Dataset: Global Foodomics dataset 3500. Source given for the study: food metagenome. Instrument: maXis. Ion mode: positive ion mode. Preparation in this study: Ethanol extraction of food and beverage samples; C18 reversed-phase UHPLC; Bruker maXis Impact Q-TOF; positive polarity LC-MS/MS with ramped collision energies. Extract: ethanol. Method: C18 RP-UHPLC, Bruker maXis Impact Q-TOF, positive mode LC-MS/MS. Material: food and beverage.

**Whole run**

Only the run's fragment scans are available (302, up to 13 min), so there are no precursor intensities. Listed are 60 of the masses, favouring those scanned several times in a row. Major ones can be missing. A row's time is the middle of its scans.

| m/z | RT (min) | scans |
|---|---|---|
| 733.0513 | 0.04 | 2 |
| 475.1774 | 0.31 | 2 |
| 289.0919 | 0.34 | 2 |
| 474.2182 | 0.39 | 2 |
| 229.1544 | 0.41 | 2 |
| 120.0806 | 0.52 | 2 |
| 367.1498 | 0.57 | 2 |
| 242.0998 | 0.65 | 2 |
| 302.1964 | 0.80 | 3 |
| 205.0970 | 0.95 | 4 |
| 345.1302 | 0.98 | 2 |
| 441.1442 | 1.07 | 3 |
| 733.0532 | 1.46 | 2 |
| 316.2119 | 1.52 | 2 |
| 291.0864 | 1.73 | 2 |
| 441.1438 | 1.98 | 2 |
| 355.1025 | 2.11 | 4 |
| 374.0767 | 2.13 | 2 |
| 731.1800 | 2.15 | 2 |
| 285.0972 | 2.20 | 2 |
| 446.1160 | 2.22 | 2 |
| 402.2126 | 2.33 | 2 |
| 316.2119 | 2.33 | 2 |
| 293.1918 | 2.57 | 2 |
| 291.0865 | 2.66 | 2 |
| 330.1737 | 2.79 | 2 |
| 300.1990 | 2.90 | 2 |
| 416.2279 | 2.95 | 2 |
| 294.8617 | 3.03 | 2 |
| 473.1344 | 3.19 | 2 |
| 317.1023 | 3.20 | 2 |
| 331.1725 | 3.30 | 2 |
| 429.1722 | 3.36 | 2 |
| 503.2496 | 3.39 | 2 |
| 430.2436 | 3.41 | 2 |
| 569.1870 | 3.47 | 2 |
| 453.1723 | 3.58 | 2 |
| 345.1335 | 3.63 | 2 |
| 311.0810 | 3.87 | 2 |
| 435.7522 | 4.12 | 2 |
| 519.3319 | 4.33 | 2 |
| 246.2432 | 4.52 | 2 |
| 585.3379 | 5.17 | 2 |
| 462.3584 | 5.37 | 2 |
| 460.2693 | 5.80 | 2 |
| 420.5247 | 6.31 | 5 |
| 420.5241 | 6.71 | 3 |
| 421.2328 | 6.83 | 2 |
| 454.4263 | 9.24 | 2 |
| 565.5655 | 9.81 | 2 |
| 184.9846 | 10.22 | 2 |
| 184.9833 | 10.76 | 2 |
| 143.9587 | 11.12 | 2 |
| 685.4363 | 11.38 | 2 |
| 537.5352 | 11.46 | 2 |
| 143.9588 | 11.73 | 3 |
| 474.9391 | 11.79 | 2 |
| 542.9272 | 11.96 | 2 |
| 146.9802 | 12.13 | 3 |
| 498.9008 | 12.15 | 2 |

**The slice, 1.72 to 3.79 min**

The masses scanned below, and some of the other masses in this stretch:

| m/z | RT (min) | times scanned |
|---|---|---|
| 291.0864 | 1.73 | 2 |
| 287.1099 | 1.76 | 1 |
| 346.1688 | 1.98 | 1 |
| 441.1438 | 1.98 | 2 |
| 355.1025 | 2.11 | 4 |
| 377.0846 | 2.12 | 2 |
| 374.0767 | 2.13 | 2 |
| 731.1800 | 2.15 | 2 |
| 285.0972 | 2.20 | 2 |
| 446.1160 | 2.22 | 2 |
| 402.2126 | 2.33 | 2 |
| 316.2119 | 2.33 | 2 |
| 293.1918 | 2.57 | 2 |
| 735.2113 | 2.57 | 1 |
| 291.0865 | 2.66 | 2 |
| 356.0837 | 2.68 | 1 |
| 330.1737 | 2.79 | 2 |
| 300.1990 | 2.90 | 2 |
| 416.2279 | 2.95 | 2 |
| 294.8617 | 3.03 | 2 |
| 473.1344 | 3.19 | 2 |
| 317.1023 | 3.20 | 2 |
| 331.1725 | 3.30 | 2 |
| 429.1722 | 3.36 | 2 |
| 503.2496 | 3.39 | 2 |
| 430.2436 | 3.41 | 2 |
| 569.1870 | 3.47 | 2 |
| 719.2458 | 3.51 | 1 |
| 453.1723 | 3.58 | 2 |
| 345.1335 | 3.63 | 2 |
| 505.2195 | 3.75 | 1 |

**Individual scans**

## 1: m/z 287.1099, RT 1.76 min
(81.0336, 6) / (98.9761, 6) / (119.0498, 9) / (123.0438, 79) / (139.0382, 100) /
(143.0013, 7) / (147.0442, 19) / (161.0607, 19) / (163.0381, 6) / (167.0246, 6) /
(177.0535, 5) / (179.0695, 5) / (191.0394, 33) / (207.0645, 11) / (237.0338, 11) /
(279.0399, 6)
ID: Fragments with one fitting formula: 123.0438 C7H7O2+, 81.0336 C5H5O+. No confident formula. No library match.

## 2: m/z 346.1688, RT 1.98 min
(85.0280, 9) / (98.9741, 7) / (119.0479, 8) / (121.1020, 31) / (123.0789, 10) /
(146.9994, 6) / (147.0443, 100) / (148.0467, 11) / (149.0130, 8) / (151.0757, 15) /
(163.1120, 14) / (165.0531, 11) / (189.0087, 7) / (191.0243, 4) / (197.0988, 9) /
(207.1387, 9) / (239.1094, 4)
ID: Fragments with one fitting formula: 163.1120 C11H15O+, 151.0757 C9H11O2+, 85.0280 C4H5O2+. No confident formula. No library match.

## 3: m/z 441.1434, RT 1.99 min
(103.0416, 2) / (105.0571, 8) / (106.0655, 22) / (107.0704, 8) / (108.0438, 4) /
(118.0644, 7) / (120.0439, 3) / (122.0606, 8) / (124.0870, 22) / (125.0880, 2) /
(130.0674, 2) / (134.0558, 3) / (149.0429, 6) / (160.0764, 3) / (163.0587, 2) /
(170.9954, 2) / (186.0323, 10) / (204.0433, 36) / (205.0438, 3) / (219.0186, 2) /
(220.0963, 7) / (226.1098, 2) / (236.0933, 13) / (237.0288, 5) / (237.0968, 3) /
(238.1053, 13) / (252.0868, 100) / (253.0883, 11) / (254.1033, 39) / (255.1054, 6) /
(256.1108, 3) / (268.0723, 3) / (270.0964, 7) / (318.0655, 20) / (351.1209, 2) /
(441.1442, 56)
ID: Fragments with one fitting formula: 124.0870 C6H10N3+, 106.0655 C7H8N+. No confident formula. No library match.

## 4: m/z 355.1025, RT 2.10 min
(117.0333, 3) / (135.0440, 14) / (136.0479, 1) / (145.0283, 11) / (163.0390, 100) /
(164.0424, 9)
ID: Neutral formula C16H18O9 ([M+H]+); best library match Chlorogenic Acid, SMILES O=C(C=Cc1ccc(O)c(O)c1)OC1CC(O)(C(=O)O)CC(O)C1O. Ambiguous: Cryptochlorogenic acid (O=C(C=Cc1ccc(O)c(O)c1)OC1C(O)CC(O)(C(=O)O)CC1O) fits too.
Peak assignments:
163.0390: C9H7O3+
145.0283: C9H5O2+
135.0440: C8H7O2+
117.0333: C8H5O+

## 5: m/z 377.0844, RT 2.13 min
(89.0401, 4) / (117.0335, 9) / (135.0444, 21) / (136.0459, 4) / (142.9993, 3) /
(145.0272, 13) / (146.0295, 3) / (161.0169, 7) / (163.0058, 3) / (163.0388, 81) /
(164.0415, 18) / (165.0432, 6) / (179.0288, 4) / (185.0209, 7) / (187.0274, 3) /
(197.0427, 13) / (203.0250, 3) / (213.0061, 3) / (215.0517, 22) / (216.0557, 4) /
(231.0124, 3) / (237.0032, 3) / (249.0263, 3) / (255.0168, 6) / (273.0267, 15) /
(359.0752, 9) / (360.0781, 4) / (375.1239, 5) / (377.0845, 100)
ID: Comes out with scan 4, and together they fit one molecule, C16H18O9, as [M+H]+ there and [M+Na]+ here. Tentatively Chlorogenic Acid, O=C(C=Cc1ccc(O)c(O)c1)OC1CC(O)(C(=O)O)CC(O)C1O (C16H18O9, [M+Na]+). (p = 0.55).
Peak assignments:
377.0845: precursor
215.0517: C7H12NaO6+
197.0427: C7H10NaO5+
185.0209: C9H6NaO3+
163.0388: C9H7O3+
135.0444: C8H7O2+
117.0335: C8H5O+
Possible structures for C16H18O9 [M+Na]+ (probability):
Chlorogenic Acid, O=C(C=Cc1ccc(O)c(O)c1)OC1CC(O)(C(=O)O)CC(O)C1O (55%)
Cryptochlorogenic acid, O=C(C=Cc1ccc(O)c(O)c1)OC1C(O)CC(O)(C(=O)O)CC1O (13%)
1-Caffeoylquinic acid, O=C(C=Cc1ccc(O)c(O)c1)OC1(C(=O)O)CC(O)C(O)C(O)C1 (5%)
not listed (27%)

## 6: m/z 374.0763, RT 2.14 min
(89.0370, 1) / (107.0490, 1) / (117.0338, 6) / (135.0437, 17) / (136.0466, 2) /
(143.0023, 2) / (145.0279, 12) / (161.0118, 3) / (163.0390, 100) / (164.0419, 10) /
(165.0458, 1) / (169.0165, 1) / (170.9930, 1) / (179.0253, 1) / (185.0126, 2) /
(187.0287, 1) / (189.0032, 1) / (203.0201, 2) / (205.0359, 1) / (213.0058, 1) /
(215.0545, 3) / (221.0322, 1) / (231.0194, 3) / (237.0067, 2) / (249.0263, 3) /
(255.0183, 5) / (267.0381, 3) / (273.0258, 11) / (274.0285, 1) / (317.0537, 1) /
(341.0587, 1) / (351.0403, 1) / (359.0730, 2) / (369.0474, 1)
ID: No confident formula. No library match.

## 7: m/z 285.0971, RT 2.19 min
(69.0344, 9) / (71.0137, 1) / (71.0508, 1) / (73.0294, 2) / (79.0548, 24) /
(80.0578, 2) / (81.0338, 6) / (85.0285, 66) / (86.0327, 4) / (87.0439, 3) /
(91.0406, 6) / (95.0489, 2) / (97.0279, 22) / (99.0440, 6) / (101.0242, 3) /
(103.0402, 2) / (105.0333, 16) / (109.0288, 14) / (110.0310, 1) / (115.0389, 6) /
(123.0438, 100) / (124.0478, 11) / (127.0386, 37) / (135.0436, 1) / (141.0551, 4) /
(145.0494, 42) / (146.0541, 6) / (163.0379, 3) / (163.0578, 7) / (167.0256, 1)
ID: [M+H]+ of C13H16O7; probably Benzoyl-beta-D-glucoside, O=C(OC1OC(CO)C(O)C(O)C1O)c1ccccc1 or a near isomer. (p = 0.75). Likely class: Organooxygen compounds.
Peak assignments:
145.0494: C6H9O4+
127.0386: C6H7O3+
123.0438: C7H7O2+
115.0389: C5H7O3+
109.0288: C6H5O2+
105.0333: C7H5O+
99.0440: C5H7O2+
97.0279: C5H5O2+
85.0285: C4H5O2+
81.0338: C5H5O+
79.0548: C6H7+
69.0344: C4H5O+

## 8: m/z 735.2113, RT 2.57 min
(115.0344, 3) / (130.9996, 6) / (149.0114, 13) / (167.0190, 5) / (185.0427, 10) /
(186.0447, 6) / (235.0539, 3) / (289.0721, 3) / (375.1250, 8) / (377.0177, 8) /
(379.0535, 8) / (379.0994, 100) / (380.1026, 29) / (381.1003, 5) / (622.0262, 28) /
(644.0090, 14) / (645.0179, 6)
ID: Best ion formula, uncertain: C32H40NaO18+. (p = 0.70).
Peak assignments:
381.1003: C12H22NaO12+
379.0994: C16H20NaO9+
375.1250: C14H24NaO10+
185.0427: C6H10NaO5+
167.0190: C4H7O7+

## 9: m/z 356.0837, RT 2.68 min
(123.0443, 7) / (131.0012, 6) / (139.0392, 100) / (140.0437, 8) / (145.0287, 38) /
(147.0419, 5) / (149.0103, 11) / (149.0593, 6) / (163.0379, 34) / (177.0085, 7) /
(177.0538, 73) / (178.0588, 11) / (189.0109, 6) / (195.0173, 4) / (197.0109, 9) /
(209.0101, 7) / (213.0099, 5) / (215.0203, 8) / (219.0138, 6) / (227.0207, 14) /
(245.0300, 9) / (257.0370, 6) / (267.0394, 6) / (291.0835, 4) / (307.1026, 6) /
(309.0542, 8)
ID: Fragments with one fitting formula: 139.0392 C7H7O3+, 123.0443 C7H7O2+. No confident formula. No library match.

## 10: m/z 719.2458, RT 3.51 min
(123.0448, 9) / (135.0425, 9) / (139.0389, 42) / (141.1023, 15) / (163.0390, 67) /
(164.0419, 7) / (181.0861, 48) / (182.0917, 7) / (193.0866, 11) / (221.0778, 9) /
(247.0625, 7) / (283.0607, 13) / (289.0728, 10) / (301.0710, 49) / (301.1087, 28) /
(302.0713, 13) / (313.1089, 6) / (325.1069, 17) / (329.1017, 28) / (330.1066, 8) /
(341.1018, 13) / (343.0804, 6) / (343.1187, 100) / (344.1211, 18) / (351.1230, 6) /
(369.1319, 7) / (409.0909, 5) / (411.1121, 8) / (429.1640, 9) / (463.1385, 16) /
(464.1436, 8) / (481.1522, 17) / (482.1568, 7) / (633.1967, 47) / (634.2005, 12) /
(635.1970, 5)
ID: Fragments with one fitting formula: 141.1023 C7H13N2O+, 139.0389 C7H7O3+. No confident formula. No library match.

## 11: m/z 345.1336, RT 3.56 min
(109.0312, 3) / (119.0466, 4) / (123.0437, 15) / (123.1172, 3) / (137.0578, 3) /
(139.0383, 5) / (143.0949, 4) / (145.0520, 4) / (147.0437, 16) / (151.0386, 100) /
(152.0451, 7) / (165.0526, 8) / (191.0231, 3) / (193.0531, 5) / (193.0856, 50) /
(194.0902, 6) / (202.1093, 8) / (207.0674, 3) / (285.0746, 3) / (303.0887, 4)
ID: Likely formula C19H20O6 ([M+H]+, ion C19H21O6+). (p = 0.80).
Peak assignments:
193.0856: C11H13O3+
151.0386: C8H7O3+
147.0437: C9H7O2+
139.0383: C7H7O3+
123.0437: C7H7O2+

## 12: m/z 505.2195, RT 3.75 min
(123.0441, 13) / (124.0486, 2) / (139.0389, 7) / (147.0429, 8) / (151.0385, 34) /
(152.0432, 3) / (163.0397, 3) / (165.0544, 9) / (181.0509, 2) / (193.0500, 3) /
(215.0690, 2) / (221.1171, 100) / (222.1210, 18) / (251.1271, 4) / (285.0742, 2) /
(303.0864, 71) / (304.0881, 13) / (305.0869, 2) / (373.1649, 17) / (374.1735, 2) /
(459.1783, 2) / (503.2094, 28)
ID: Fragments with one fitting formula: 151.0385 C8H7O3+, 139.0389 C7H7O3+, 123.0441 C7H7O2+. No confident formula. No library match.

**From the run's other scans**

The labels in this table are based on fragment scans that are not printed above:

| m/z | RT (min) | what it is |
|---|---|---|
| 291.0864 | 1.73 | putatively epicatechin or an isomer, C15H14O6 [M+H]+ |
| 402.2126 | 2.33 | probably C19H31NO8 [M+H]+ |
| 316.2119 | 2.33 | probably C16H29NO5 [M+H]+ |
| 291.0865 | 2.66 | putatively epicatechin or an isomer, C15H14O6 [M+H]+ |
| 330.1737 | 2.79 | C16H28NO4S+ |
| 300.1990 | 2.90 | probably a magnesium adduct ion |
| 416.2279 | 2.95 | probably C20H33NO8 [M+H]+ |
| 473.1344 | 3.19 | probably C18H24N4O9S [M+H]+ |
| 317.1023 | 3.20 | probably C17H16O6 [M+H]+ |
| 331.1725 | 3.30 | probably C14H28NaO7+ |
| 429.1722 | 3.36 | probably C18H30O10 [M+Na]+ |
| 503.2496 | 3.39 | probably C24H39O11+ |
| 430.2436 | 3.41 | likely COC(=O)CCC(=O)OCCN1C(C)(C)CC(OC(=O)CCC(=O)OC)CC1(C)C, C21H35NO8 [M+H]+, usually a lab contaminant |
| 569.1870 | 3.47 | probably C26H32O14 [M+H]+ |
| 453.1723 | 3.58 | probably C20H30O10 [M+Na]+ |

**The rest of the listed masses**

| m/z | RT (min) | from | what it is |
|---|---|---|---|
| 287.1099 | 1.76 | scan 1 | not assigned |
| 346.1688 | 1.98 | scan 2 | not assigned |
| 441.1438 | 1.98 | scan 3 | not assigned |
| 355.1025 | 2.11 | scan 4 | putatively Chlorogenic Acid or an isomer, C16H18O9 [M+H]+ |
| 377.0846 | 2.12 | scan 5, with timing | probably [M+Na]+ of the molecule that gives 355.1025 (putatively Chlorogenic Acid or an isomer) |
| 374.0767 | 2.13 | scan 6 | not assigned |
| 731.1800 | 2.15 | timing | probably [2M+Na]+ of the molecule that gives 355.1025 (putatively Chlorogenic Acid or an isomer) |
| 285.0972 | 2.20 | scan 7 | likely Benzoyl-beta-D-glucoside or an isomer, C13H16O7 [M+H]+ |
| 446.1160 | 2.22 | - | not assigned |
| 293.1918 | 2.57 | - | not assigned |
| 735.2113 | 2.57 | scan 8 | tentatively C32H40NaO18+ |
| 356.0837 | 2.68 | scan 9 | not assigned |
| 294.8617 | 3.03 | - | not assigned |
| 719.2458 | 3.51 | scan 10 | not assigned |
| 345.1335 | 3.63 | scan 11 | probably C19H20O6 [M+H]+ |
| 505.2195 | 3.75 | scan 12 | not assigned |

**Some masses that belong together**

- At 2.11 min, 3 masses probably come from one molecule, putatively Chlorogenic Acid or an isomer (C16H18O9): 355.1025 [M+H]+, 377.0846 [M+Na]+ and 731.1800 [2M+Na]+.